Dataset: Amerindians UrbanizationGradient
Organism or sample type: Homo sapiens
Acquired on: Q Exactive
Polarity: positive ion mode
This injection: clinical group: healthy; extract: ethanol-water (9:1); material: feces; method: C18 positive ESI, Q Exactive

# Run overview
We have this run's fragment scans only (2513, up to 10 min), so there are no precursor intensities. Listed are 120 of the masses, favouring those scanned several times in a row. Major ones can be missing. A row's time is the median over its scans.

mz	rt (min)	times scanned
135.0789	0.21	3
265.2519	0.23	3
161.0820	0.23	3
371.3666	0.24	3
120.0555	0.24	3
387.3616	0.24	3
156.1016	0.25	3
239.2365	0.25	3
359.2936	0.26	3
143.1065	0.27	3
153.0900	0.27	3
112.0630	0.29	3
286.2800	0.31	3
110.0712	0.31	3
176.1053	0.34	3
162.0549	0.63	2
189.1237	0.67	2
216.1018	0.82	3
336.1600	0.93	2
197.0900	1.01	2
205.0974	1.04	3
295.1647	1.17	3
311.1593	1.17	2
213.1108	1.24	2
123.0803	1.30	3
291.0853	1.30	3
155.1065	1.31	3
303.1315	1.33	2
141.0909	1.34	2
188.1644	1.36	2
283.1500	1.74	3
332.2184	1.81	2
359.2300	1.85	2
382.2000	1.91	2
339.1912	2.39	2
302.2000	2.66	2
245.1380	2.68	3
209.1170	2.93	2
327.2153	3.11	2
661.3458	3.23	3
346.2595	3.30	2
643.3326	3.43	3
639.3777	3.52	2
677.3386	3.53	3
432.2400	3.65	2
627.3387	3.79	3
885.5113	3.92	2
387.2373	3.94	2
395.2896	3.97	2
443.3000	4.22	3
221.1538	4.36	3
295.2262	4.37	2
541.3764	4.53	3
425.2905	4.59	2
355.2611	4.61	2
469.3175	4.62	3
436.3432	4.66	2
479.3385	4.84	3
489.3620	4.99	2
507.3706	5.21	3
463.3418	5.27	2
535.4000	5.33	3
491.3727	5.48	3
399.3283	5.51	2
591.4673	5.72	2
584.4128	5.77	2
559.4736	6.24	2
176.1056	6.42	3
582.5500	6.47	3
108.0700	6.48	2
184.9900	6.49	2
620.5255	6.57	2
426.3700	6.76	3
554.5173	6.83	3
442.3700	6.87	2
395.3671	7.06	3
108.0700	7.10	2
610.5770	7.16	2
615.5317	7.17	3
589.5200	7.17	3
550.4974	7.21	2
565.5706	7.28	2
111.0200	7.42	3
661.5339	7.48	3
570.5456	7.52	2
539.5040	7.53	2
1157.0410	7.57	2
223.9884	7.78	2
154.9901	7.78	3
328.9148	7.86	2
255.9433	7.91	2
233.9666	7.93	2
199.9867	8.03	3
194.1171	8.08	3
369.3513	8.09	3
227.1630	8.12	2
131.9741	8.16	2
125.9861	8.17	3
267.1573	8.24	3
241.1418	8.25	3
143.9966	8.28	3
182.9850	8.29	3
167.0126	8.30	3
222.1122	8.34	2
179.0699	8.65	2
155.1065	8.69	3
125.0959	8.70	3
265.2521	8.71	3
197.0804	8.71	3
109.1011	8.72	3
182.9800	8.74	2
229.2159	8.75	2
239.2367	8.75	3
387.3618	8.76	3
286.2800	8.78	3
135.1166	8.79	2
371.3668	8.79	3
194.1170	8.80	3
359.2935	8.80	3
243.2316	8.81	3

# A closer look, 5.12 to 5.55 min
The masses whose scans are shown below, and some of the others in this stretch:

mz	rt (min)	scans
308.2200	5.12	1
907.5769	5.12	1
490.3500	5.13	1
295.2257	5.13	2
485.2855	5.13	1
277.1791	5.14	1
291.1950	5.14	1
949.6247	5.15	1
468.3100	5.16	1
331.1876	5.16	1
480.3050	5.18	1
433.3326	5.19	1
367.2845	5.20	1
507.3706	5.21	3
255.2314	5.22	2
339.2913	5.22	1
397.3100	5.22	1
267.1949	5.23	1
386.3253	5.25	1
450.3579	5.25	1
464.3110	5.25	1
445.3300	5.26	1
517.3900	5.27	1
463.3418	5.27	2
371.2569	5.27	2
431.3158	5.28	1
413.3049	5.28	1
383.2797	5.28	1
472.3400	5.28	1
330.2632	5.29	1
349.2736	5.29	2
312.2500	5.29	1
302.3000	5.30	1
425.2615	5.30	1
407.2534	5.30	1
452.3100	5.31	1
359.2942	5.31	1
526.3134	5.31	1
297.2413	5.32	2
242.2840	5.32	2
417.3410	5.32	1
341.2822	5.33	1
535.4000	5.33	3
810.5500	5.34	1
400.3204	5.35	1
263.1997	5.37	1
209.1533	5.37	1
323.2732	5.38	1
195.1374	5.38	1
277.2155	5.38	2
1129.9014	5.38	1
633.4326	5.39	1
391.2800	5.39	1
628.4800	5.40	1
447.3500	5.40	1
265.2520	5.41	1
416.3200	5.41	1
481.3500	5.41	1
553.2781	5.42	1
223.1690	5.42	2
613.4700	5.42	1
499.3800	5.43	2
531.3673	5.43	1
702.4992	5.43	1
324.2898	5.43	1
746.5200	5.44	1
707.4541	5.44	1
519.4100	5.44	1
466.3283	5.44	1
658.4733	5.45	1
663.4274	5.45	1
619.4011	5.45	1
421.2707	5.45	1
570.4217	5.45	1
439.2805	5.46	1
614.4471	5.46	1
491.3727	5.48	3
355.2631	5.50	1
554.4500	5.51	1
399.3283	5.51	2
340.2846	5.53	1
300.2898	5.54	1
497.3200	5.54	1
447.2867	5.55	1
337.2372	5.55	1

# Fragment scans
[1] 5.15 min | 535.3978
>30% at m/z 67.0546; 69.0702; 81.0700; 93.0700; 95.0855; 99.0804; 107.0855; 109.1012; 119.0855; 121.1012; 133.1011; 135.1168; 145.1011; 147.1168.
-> Ion C32H55O6+, likely [M+H]+ of C32H54O6; structure open. Estimated probability 0.73.
Annotated peaks: 147.1168 = C11H15+ | 145.1011 = C11H13+ | 119.0855 = C9H11+ | 109.1012 = C8H13+ | 107.0855 = C8H11+ | 99.0804 = C6H11O+ | 95.0855 = C7H11+ | 93.0700 = C7H9+ | 81.0700 = C6H9+ | 69.0702 = C5H9+ | 67.0546 = C5H7+
Structure candidates for C32H54O6 [M+H]+, most likely first: 21% C=CC=CC(C)C1OC(=O)CCC=CC(C)C(O)CC(O)C=CC(C)C(O)C(C)CC(C)CCC(O)C1C | 3% C=CC=CC(C)C(O)C(C)C1CCC(C)CC(C)C(O)C(C)C=CC(O)CC(O)C(C)C=CCCC(=O)O1 | 76% something else

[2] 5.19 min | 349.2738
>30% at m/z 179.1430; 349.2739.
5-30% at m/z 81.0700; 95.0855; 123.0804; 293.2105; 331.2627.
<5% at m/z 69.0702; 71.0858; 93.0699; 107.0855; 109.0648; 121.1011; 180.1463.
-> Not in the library, but it fragments like FA 18:3;O offset by +54.0470 = +C4H6. 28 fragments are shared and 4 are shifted. That gives C22H36O3 ([M+H]+). The scaffold is a hypothesis.
Annotated peaks: 349.2739 = C22H37O3+ precursor | 331.2627 = C22H35O2+ | 179.1430 = C12H19O+ | 109.0648 = C7H9O+ | 107.0855 = C8H11+ | 95.0855 = C7H11+ | 93.0699 = C7H9+ | 81.0700 = C6H9+ | 71.0858 = C5H11+ | 69.0702 = C5H9+

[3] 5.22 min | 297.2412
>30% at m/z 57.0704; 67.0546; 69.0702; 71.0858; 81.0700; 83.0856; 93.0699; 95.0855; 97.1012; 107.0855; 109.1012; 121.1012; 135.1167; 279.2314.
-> A weak lead: FA 18:1;O2, C18H34O4, [M+H-H2O]+. Estimated probability 0.53.
Annotated peaks: 279.2314 = C18H31O2+ | 109.1012 = C8H13+ | 107.0855 = C8H11+ | 97.1012 = C7H13+ | 95.0855 = C7H11+ | 93.0699 = C7H9+ | 83.0856 = C6H11+ | 81.0700 = C6H9+ | 71.0858 = C5H11+ | 69.0702 = C5H9+ | 67.0546 = C5H7+ | 57.0704 = C4H9+

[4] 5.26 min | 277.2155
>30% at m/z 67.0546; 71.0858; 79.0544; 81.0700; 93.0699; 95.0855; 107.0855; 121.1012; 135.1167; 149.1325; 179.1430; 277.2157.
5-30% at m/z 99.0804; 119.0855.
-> The ion is C18H29O2+. Estimated probability 1.00.
Annotated peaks: 277.2157 = C18H29O2+ precursor | 179.1430 = C12H19O+ | 149.1325 = C11H17+ | 119.0855 = C9H11+ | 107.0855 = C8H11+ | 99.0804 = C6H11O+ | 95.0855 = C7H11+ | 93.0699 = C7H9+ | 81.0700 = C6H9+ | 79.0544 = C6H7+ | 71.0858 = C5H11+ | 67.0546 = C5H7+

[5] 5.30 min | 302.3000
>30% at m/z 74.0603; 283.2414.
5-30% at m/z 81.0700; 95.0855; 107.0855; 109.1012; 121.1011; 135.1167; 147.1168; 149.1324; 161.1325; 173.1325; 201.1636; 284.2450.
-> Small ions: 95.0855 C7H11+, 81.0700 C6H9+, 74.0603 C3H8NO+. No confident formula. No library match.

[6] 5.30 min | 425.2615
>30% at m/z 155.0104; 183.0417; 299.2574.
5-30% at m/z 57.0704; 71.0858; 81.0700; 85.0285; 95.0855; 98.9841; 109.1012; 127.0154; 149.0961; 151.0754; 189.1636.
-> Small ions: 109.1012 C8H13+, 95.0855 C7H11+, 85.0285 C4H5O2+, 81.0700 C6H9+, 71.0858 C5H11+, 57.0704 C4H9+. No confident formula. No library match.

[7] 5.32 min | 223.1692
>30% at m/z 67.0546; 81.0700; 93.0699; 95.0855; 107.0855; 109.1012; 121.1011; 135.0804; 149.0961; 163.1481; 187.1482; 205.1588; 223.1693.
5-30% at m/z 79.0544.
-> The ion is C14H23O2+. Estimated probability 1.00.
Annotated peaks: 223.1693 = C14H23O2+ precursor | 205.1588 = C14H21O+ | 187.1482 = C14H19+ | 163.1481 = C12H19+ | 149.0961 = C10H13O+ | 135.0804 = C9H11O+ | 109.1012 = C8H13+ | 107.0855 = C8H11+ | 95.0855 = C7H11+ | 93.0699 = C7H9+ | 81.0700 = C6H9+ | 79.0544 = C6H7+ | 67.0546 = C5H7+

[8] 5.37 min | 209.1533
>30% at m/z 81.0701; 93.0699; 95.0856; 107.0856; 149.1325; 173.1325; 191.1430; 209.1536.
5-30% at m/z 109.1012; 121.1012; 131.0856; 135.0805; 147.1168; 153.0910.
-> The ion is C13H21O2+. Estimated probability 1.00.
Annotated peaks: 209.1536 = C13H21O2+ precursor | 191.1430 = C13H19O+ | 173.1325 = C13H17+ | 153.0910 = C9H13O2+ | 149.1325 = C11H17+ | 147.1168 = C11H15+ | 135.0805 = C9H11O+ | 131.0856 = C10H11+ | 109.1012 = C8H13+ | 107.0856 = C8H11+ | 95.0856 = C7H11+ | 93.0699 = C7H9+ | 81.0701 = C6H9+

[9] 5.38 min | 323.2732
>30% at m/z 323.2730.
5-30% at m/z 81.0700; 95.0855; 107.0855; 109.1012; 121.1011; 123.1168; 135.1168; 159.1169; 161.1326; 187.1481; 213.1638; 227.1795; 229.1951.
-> The ion is C24H35+. Estimated probability 0.94.
Annotated peaks: 323.2730 = C24H35+ precursor | 229.1951 = C17H25+ | 227.1795 = C17H23+ | 213.1638 = C16H21+ | 187.1481 = C14H19+ | 161.1326 = C12H17+ | 159.1169 = C12H15+ | 123.1168 = C9H15+ | 109.1012 = C8H13+ | 107.0855 = C8H11+ | 95.0855 = C7H11+ | 81.0700 = C6H9+

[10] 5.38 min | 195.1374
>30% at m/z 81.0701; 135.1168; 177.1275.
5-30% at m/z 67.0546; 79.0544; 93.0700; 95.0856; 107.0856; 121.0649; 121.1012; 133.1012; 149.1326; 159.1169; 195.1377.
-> The ion is C12H19O2+. Estimated probability 1.00.
Annotated peaks: 195.1377 = C12H19O2+ precursor | 177.1275 = C12H17O+ | 159.1169 = C12H15+ | 149.1326 = C11H17+ | 121.0649 = C8H9O+ | 107.0856 = C8H11+ | 95.0856 = C7H11+ | 93.0700 = C7H9+ | 81.0701 = C6H9+ | 79.0544 = C6H7+ | 67.0546 = C5H7+

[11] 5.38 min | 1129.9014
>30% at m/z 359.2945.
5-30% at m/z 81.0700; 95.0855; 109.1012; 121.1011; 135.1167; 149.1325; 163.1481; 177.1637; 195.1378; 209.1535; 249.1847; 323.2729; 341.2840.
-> Small ions: 163.1481 C12H19+, 149.1325 C11H17+, 109.1012 C8H13+, 95.0855 C7H11+, 81.0700 C6H9+. No confident formula. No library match.

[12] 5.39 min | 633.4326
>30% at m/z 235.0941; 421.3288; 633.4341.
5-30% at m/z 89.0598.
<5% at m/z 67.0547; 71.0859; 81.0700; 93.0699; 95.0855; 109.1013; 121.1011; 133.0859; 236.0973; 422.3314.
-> Tentative composition C35H62NaO8+. Estimated probability 0.58. Likely class: Fatty Acyls.
Annotated peaks: 633.4341 = C35H62NaO8+ precursor | 235.0941 = C11H16NaO4+ | 109.1013 = C8H13+ | 95.0855 = C7H11+ | 81.0700 = C6H9+ | 71.0859 = C5H11+ | 67.0547 = C5H7+
Structure candidates for C35H62O8 [M+Na]+, most likely first: 12% montacin, CCCCCCCC(O)C1CCC(C(O)CCCCCCCCCCC(O)CC(=O)CCC(O)CC2=CC(C)OC2=O)O1 | 10% CCCCCCCCCCCCC(O)C1CCC(C(O)CCCCC(=O)CC(O)CCCC(O)CC2=CC(C)OC2=O)O1 | 7% CCCCCCCCCCCCC(O)C1CCC(C(O)CCCCC(=O)CC(O)CCCC2CC(CC(C)=O)C(=O)O2)O1 | 7% Anmontanin B, CCCCCCCCCCC(O)C1CCC(C(O)CCCCCCC(=O)CC(O)CCCC(O)CC2=CC(C)OC2=O)O1 | 4% annoglaxin, CCCCCCCCCCC(O)CC(O)C1CCC(C(O)CCC(=O)CCCC(O)CCCCCC2=CC(C)OC2=O)O1 | 60% something else

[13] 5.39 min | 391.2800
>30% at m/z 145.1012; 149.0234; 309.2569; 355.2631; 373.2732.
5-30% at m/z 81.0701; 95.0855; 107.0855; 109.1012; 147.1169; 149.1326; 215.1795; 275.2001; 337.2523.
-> [M+H]+ of C24H38O4; probably 12-Ketolithocholic acid, CC(CCC(=O)O)C1CCC2C3CCC4CC(O)CCC4(C)C3CC(=O)C12C or a near isomer. Estimated probability 0.83. Likely class: Steroids and steroid derivatives.
Annotated peaks: 373.2732 = C24H37O3+ | 355.2631 = C24H35O2+ | 337.2523 = C24H33O+ | 309.2569 = C23H33+ | 275.2001 = C18H27O2+ | 215.1795 = C16H23+ | 149.1326 = C11H17+ | 149.0234 = C8H5O3+ | 147.1169 = C11H15+ | 145.1012 = C11H13+ | 109.1012 = C8H13+ | 107.0855 = C8H11+ | 95.0855 = C7H11+ | 81.0701 = C6H9+
Structure candidates for C24H38O4 [M+H]+, most likely first: 18% 12-Ketolithocholic acid, CC(CCC(=O)O)C1CCC2C3CCC4CC(O)CCC4(C)C3CC(=O)C12C | 7% 3beta-Hydroxy-11-oxo-5beta-cholan-24-oic Acid, CC(CCC(=O)O)C1CCC2C3CCC4CC(O)CCC4(C)C3C(=O)CC12C | 4% 7beta-Hydroxy-12-oxo-5beta-cholan-24-oic Acid, CC(CCC(=O)O)C1CCC2C3C(O)CC4CCCCC4(C)C3CC(=O)C12C | 3% 3alpha,7beta-Dihydroxy-5beta-chol-22-en-24-oic Acid, CC(C=CC(=O)O)C1CCC2C3C(O)CC4CC(O)CCC4(C)C3CCC12C | 68% something else

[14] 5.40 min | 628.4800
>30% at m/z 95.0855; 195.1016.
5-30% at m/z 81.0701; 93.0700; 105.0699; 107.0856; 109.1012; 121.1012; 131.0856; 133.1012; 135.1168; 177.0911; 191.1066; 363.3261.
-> Small ions: 131.0856 C10H11+, 109.1012 C8H13+, 107.0856 C8H11+, 105.0699 C8H9+, 95.0855 C7H11+, 93.0700 C7H9+, 81.0701 C6H9+. Tentative formulas, best first: C35H66NO8+, score 0.30. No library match.

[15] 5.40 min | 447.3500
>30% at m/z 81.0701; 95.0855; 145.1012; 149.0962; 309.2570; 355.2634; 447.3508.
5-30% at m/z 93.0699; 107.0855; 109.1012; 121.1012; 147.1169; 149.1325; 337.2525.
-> Tentative composition C28H47O4+. This scan alone may not settle the call. Estimated probability 0.78.
Annotated peaks: 447.3508 = C28H47O4+ precursor | 149.1325 = C11H17+ | 149.0962 = C10H13O+ | 147.1169 = C11H15+ | 145.1012 = C11H13+ | 109.1012 = C8H13+ | 107.0855 = C8H11+ | 95.0855 = C7H11+ | 93.0699 = C7H9+ | 81.0701 = C6H9+

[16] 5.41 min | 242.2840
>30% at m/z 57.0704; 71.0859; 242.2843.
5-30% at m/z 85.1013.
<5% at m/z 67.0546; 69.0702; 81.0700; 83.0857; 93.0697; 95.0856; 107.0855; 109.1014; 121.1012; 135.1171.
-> The ion is C16H36N+. Estimated probability 1.00. Likely class: Organonitrogen compounds.
Annotated peaks: 242.2843 = C16H36N+ precursor | 85.1013 = C6H13+ | 83.0857 = C6H11+ | 71.0859 = C5H11+ | 69.0702 = C5H9+ | 57.0704 = C4H9+

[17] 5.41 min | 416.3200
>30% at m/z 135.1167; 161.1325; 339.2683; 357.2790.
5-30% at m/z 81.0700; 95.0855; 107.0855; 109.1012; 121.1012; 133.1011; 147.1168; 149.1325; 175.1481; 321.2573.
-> Small ions: 161.1325 C12H17+, 149.1325 C11H17+, 147.1168 C11H15+, 109.1012 C8H13+, 107.0855 C8H11+, 95.0855 C7H11+, 81.0700 C6H9+. No confident formula. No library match.

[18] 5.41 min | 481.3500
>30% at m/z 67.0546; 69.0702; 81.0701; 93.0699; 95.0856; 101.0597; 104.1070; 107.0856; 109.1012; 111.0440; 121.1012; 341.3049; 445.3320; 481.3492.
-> Losses from the precursor: 2 H2O to 445.3320. Small ions: 109.1012 C8H13+, 107.0856 C8H11+, 104.1070 C5H14NO+, 95.0856 C7H11+, 93.0699 C7H9+, 81.0701 C6H9+, 69.0702 C5H9+, 67.0546 C5H7+. No confident formula. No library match.

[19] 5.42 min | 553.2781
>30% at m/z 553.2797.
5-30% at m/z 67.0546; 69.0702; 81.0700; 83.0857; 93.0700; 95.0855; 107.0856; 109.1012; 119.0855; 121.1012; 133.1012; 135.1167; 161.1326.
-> Small ions: 161.1326 C12H17+, 119.0855 C9H11+, 109.1012 C8H13+, 107.0856 C8H11+, 95.0855 C7H11+, 93.0700 C7H9+, 83.0857 C6H11+, 81.0700 C6H9+, 69.0702 C5H9+, 67.0546 C5H7+. Tentative formulas, best first: C32H41O8+, score 0.22. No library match. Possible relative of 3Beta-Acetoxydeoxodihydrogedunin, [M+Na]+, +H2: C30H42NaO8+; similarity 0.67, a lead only.

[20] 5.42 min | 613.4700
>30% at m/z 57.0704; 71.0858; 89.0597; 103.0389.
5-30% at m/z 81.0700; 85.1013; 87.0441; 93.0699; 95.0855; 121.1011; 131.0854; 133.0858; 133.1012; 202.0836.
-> Small ions: 131.0854 C10H11+, 103.0389 C4H7O3+, 95.0855 C7H11+, 93.0699 C7H9+, 89.0597 C4H9O2+, 87.0441 C4H7O2+, 85.1013 C6H13+, 81.0700 C6H9+, 71.0858 C5H11+, 57.0704 C4H9+. Tentative formulas, best first: C35H65O8+, score 0.23. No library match.

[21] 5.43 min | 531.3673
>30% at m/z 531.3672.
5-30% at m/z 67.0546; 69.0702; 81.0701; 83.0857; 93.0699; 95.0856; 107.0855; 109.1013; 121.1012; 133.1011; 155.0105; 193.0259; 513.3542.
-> Tentative composition C32H51O6+. Estimated probability 0.89.
Annotated peaks: 531.3672 = C32H51O6+ precursor | 513.3542 = C32H49O5+ | 109.1013 = C8H13+ | 107.0855 = C8H11+ | 95.0856 = C7H11+ | 93.0699 = C7H9+ | 83.0857 = C6H11+ | 81.0701 = C6H9+ | 69.0702 = C5H9+ | 67.0546 = C5H7+

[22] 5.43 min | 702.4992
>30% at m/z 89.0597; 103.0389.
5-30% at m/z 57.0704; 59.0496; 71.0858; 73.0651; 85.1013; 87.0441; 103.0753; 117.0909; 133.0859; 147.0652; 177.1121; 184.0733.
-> [M+NH4]+ of C34H68O13; a weak lead is CCCCCCCCCCCCOCCOCCOCCOCCOCCOCCOCCOCCOCCOCCOCC(=O)O or something close to it. Estimated probability 0.54.
Annotated peaks: 177.1121 = C8H17O4+ | 147.0652 = C6H11O4+ | 117.0909 = C6H13O2+ | 103.0753 = C5H11O2+ | 103.0389 = C4H7O3+ | 89.0597 = C4H9O2+ | 87.0441 = C4H7O2+ | 85.1013 = C6H13+ | 73.0651 = C4H9O+ | 71.0858 = C5H11+ | 59.0496 = C3H7O+ | 57.0704 = C4H9+

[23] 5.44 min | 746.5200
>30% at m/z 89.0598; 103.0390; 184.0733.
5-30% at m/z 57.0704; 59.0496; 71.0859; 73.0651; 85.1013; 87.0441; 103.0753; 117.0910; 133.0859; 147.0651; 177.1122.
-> Small ions: 103.0390 C4H7O3+, 89.0598 C4H9O2+, 87.0441 C4H7O2+, 85.1013 C6H13+, 71.0859 C5H11+, 59.0496 C3H7O+, 57.0704 C4H9+. Tentative formulas, best first: C43H72NO9+, score 0.22. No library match.

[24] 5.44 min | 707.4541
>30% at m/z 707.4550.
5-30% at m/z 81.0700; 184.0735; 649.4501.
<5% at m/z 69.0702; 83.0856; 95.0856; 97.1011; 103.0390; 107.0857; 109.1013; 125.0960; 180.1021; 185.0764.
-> Elutes with scan 22, and the two masses fit one molecule, C34H68O13, as [M+NH4]+ there and [M+Na]+ here. Going by this scan only: Small ions: 109.1013 C8H13+, 107.0857 C8H11+, 103.0390 C4H7O3+, 97.1011 C7H13+, 95.0856 C7H11+, 83.0856 C6H11+, 81.0700 C6H9+, 69.0702 C5H9+. No confident formula. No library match.

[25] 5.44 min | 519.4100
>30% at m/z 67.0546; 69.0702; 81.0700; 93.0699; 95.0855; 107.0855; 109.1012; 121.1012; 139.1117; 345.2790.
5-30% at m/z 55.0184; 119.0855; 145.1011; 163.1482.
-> Small ions: 163.1482 C12H19+, 145.1011 C11H13+, 119.0855 C9H11+, 109.1012 C8H13+, 107.0855 C8H11+, 95.0855 C7H11+, 93.0699 C7H9+, 81.0700 C6H9+, 69.0702 C5H9+, 67.0546 C5H7+, 55.0184 C3H3O+. No confident formula. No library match.

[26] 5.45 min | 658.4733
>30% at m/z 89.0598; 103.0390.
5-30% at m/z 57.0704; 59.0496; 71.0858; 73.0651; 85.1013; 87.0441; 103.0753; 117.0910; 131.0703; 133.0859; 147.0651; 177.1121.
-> [M+NH4]+ of C32H64O12; a weak lead is CCCCCCCCCCCCOCCOCCOCCOCCOCCOCCOCCOCCOCCOCC(=O)O or something close to it. Estimated probability 0.70. Likely class: Carboxylic acids and derivatives.
Annotated peaks: 177.1121 = C8H17O4+ | 147.0651 = C6H11O4+ | 131.0703 = C6H11O3+ | 117.0910 = C6H13O2+ | 103.0753 = C5H11O2+ | 103.0390 = C4H7O3+ | 89.0598 = C4H9O2+ | 87.0441 = C4H7O2+ | 85.1013 = C6H13+ | 73.0651 = C4H9O+ | 71.0858 = C5H11+ | 59.0496 = C3H7O+ | 57.0704 = C4H9+

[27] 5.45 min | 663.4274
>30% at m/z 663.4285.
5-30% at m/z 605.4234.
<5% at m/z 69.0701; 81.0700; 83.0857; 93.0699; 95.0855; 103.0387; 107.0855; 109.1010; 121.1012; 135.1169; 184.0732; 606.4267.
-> Appears at about the same time as scan 26, and together they fit one molecule, C32H64O12, as [M+NH4]+ there and [M+Na]+ here. The ion is then C32H64NaO12+.
Annotated peaks: 663.4285 = C32H64NaO12+ precursor | 109.1010 = C8H13+ | 107.0855 = C8H11+ | 103.0387 = C4H7O3+ | 95.0855 = C7H11+ | 93.0699 = C7H9+ | 83.0857 = C6H11+ | 81.0700 = C6H9+ | 69.0701 = C5H9+

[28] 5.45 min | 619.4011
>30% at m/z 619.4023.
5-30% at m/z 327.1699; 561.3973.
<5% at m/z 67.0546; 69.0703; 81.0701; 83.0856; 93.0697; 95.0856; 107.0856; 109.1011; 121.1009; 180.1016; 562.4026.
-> [M+Na]+ of C30H60O11; a weak lead is CCCCCCCCCCCCOCCOCCOCCOCCOCCOCCOCCOCCOCC(=O)O or something close to it. This ion alone may not settle the call. Estimated probability 0.68.
Annotated peaks: 619.4023 = C30H60NaO11+ precursor | 109.1011 = C8H13+ | 107.0856 = C8H11+ | 95.0856 = C7H11+ | 93.0697 = C7H9+ | 83.0856 = C6H11+ | 81.0701 = C6H9+ | 69.0703 = C5H9+ | 67.0546 = C5H7+

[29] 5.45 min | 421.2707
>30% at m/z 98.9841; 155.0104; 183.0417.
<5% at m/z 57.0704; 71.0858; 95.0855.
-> Tentative composition C21H42O6P+. Estimated probability 0.58.
Annotated peaks: 183.0417 = C5H12O5P+ | 155.0104 = C3H8O5P+ | 98.9841 = H4O4P+

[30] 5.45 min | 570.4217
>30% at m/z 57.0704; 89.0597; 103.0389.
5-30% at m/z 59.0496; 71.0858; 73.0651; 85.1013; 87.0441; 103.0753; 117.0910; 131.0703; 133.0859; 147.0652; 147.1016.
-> [M+NH4]+ of C28H56O10; a weak lead is CCCCCCCCCCCCOCCOCCOCCOCCOCCOCCOCCOCC(=O)O or something close to it. Estimated probability 0.54. Likely class: Carboxylic acids and derivatives.
Annotated peaks: 147.1016 = C7H15O3+ | 147.0652 = C6H11O4+ | 131.0703 = C6H11O3+ | 117.0910 = C6H13O2+ | 103.0753 = C5H11O2+ | 103.0389 = C4H7O3+ | 89.0597 = C4H9O2+ | 87.0441 = C4H7O2+ | 85.1013 = C6H13+ | 73.0651 = C4H9O+ | 71.0858 = C5H11+ | 59.0496 = C3H7O+ | 57.0704 = C4H9+

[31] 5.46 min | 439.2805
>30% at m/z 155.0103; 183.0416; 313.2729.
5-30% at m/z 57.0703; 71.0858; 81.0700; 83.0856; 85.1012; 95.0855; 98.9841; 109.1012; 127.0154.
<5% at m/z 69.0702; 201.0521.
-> Ion C21H44O7P+, likely [M+H]+ of C21H43O7P; structure open. Estimated probability 0.96. Likely class: Glycerophospholipids.
Annotated peaks: 313.2729 = C19H37O3+ | 201.0521 = C5H14O6P+ | 183.0416 = C5H12O5P+ | 155.0103 = C3H8O5P+ | 127.0154 = C2H8O4P+ | 109.1012 = C8H13+ | 98.9841 = H4O4P+ | 95.0855 = C7H11+ | 85.1012 = C6H13+ | 83.0856 = C6H11+ | 81.0700 = C6H9+ | 71.0858 = C5H11+ | 57.0703 = C4H9+
Structure candidates for C21H43O7P [M+H]+, most likely first: 48% CCCCCCCCCCCCCCCC(=O)OCC(O)COP(=O)(O)OCC | 10% CCCCCCCCCCCCCCCC(=O)OCC(O)COP(=O)(OC)OC | 42% something else

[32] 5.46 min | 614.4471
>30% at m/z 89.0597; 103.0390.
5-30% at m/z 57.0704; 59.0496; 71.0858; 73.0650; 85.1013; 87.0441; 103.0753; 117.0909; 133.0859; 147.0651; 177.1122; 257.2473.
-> Comes out with scan 28, and the two masses fit one molecule, C30H60O11, as [M+Na]+ there and [M+NH4]+ here. [M+NH4]+ of C30H60O11; probably CCCCCCCCCCCCOCCOCCOCCOCCOCCOCCOCCOCCOCC(=O)O or a near isomer. Estimated probability 0.72. Likely class: Carboxylic acids and derivatives.
Annotated peaks: 257.2473 = C16H33O2+ | 177.1122 = C8H17O4+ | 147.0651 = C6H11O4+ | 117.0909 = C6H13O2+ | 103.0753 = C5H11O2+ | 103.0390 = C4H7O3+ | 89.0597 = C4H9O2+ | 87.0441 = C4H7O2+ | 85.1013 = C6H13+ | 73.0650 = C4H9O+ | 71.0858 = C5H11+ | 59.0496 = C3H7O+ | 57.0704 = C4H9+

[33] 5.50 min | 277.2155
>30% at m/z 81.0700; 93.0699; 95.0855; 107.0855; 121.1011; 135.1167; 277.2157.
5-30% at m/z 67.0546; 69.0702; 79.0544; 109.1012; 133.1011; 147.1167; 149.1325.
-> The ion is C18H29O2+. Estimated probability 1.00. Likely class: Fatty Acyls.
Annotated peaks: 277.2157 = C18H29O2+ precursor | 149.1325 = C11H17+ | 147.1167 = C11H15+ | 109.1012 = C8H13+ | 107.0855 = C8H11+ | 95.0855 = C7H11+ | 93.0699 = C7H9+ | 81.0700 = C6H9+ | 79.0544 = C6H7+ | 69.0702 = C5H9+ | 67.0546 = C5H7+

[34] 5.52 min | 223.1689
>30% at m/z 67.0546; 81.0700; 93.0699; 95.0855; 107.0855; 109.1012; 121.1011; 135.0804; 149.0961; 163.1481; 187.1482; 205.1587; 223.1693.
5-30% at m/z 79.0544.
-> The ion is C14H23O2+. Estimated probability 1.00.
Annotated peaks: 223.1693 = C14H23O2+ precursor | 205.1587 = C14H21O+ | 187.1482 = C14H19+ | 163.1481 = C12H19+ | 149.0961 = C10H13O+ | 135.0804 = C9H11O+ | 109.1012 = C8H13+ | 107.0855 = C8H11+ | 95.0855 = C7H11+ | 93.0699 = C7H9+ | 81.0700 = C6H9+ | 79.0544 = C6H7+ | 67.0546 = C5H7+

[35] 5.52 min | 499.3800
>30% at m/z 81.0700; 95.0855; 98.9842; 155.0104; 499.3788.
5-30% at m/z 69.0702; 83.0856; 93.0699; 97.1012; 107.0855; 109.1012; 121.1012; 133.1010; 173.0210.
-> Tentative composition C32H51O4+. Estimated probability 0.53.
Annotated peaks: 499.3788 = C32H51O4+ precursor | 109.1012 = C8H13+ | 107.0855 = C8H11+ | 97.1012 = C7H13+ | 95.0855 = C7H11+ | 93.0699 = C7H9+ | 83.0856 = C6H11+ | 81.0700 = C6H9+ | 69.0702 = C5H9+

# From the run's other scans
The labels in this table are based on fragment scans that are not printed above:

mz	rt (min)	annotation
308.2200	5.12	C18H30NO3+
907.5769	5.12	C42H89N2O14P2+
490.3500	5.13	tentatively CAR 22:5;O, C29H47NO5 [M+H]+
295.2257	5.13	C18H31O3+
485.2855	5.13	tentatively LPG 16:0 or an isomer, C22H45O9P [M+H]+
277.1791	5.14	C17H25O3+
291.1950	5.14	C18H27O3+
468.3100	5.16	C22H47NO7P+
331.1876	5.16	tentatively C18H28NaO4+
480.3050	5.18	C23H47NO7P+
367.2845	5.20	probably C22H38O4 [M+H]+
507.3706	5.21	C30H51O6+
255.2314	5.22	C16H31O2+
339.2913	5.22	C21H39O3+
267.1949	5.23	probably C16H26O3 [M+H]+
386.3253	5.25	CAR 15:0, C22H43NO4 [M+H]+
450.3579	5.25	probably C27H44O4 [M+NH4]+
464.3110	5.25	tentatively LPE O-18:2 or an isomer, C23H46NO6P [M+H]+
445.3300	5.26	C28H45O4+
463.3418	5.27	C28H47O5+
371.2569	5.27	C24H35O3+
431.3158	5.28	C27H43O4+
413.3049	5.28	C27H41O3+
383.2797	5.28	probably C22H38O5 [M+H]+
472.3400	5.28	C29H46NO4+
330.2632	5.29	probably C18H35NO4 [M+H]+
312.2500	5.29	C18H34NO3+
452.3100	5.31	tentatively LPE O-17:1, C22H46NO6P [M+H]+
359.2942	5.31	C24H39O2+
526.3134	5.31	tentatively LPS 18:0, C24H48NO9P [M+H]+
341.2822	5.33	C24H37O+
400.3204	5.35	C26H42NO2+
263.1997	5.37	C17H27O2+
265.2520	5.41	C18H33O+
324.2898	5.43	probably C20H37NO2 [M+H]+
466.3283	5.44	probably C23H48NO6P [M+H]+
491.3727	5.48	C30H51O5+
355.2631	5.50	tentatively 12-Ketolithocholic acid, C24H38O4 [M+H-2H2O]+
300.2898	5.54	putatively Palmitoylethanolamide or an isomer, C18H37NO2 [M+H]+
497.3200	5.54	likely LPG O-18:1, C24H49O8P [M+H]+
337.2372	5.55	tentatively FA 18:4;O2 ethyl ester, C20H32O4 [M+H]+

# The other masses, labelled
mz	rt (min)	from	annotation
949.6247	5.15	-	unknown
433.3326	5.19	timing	probably [M+H]+ of the molecule that gives 450.3579 (C27H44O4)
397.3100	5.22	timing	probably [M+H-2H2O]+ of the molecule that gives 450.3579 (C27H44O4)
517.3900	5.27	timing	probably [M+H-H2O]+ of the molecule that gives 535.4000 (C32H54O6)
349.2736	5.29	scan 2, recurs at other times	probably C22H36O3 [M+H]+ (perhaps background, or a peak's tail)
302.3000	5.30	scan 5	unknown
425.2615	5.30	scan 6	unknown
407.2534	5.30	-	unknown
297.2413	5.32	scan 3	tentatively FA 18:1;O2, C18H34O4 [M+H-H2O]+
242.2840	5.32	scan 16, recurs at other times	C16H36N+ (perhaps background, or a peak's tail)
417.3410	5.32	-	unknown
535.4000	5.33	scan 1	probably C32H54O6 [M+H]+
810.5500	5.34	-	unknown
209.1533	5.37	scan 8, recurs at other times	C13H21O2+ (perhaps background, or a peak's tail)
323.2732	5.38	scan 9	C24H35+
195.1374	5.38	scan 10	C12H19O2+
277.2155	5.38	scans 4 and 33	C18H29O2+
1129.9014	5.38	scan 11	unknown
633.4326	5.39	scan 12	tentatively C35H62NaO8+
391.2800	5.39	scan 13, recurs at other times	likely 12-Ketolithocholic acid or an isomer, C24H38O4 [M+H]+ (perhaps background, or a peak's tail)
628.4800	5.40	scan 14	unknown
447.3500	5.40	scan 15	tentatively C28H47O4+
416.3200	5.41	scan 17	unknown
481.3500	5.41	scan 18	unknown
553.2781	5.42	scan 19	unknown
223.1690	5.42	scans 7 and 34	C14H23O2+
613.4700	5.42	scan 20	unknown
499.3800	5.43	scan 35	tentatively C32H51O4+
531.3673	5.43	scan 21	tentatively C32H51O6+
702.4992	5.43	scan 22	tentatively CCCCCCCCCCCCOCCOCCOCCOCCOCCOCCOCCOCCOCCOCCOCC(=O)O or an isomer, C34H68O13 [M+NH4]+, usually a lab contaminant
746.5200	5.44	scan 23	unknown
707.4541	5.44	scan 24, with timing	probably [M+Na]+ of the molecule that gives 702.4992 (C34H68O13), usually a lab contaminant
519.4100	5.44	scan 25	unknown
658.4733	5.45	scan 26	tentatively CCCCCCCCCCCCOCCOCCOCCOCCOCCOCCOCCOCCOCCOCC(=O)O or an isomer, C32H64O12 [M+NH4]+, usually a lab contaminant
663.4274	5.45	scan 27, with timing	probably [M+Na]+ of the molecule that gives 658.4733 (C32H64O12), usually a lab contaminant
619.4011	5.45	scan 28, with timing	probably [M+Na]+ of the molecule that gives 614.4471 (likely CCCCCCCCCCCCOCCOCCOCCOCCOCCOCCOCCOCCOCC(=O)O or an isomer), usually a lab contaminant
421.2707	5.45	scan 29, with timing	probably [M+H-H2O]+ of the molecule that gives 439.2805 (C21H43O7P)
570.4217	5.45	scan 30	tentatively CCCCCCCCCCCCOCCOCCOCCOCCOCCOCCOCCOCC(=O)O or an isomer, C28H56O10 [M+NH4]+, usually a lab contaminant
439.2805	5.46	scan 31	probably C21H43O7P [M+H]+
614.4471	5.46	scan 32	likely CCCCCCCCCCCCOCCOCCOCCOCCOCCOCCOCCOCCOCC(=O)O or an isomer, C30H60O11 [M+NH4]+, usually a lab contaminant
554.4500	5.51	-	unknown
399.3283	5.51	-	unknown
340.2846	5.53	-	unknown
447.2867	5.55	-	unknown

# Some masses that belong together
- At 5.25 min, 3 masses probably come from one molecule, C27H44O4: 450.3579 [M+NH4]+, 433.3326 [M+H]+ and 397.3100 [M+H-2H2O]+.
- At 5.33 min, 2 masses probably come from one molecule, C32H54O6: 535.4000 [M+H]+ and 517.3900 [M+H-H2O]+.
- At 5.43 min, 2 masses probably come from one molecule, tentatively CCCCCCCCCCCCOCCOCCOCCOCCOCCOCCOCCOCCOCCOCCOCC(=O)O or an isomer (C34H68O13), usually a lab contaminant: 702.4992 [M+NH4]+ and 707.4541 [M+Na]+.
- At 5.45 min, 2 masses probably come from one molecule, tentatively CCCCCCCCCCCCOCCOCCOCCOCCOCCOCCOCCOCCOCCOCC(=O)O or an isomer (C32H64O12), usually a lab contaminant: 658.4733 [M+NH4]+ and 663.4274 [M+Na]+.
- At 5.46 min, 2 masses probably come from one molecule, C21H43O7P: 439.2805 [M+H]+ and 421.2707 [M+H-H2O]+.
- At 5.46 min, 2 masses probably come from one molecule, likely CCCCCCCCCCCCOCCOCCOCCOCCOCCOCCOCCOCCOCC(=O)O or an isomer (C30H60O11), usually a lab contaminant: 614.4471 [M+NH4]+ and 619.4011 [M+Na]+.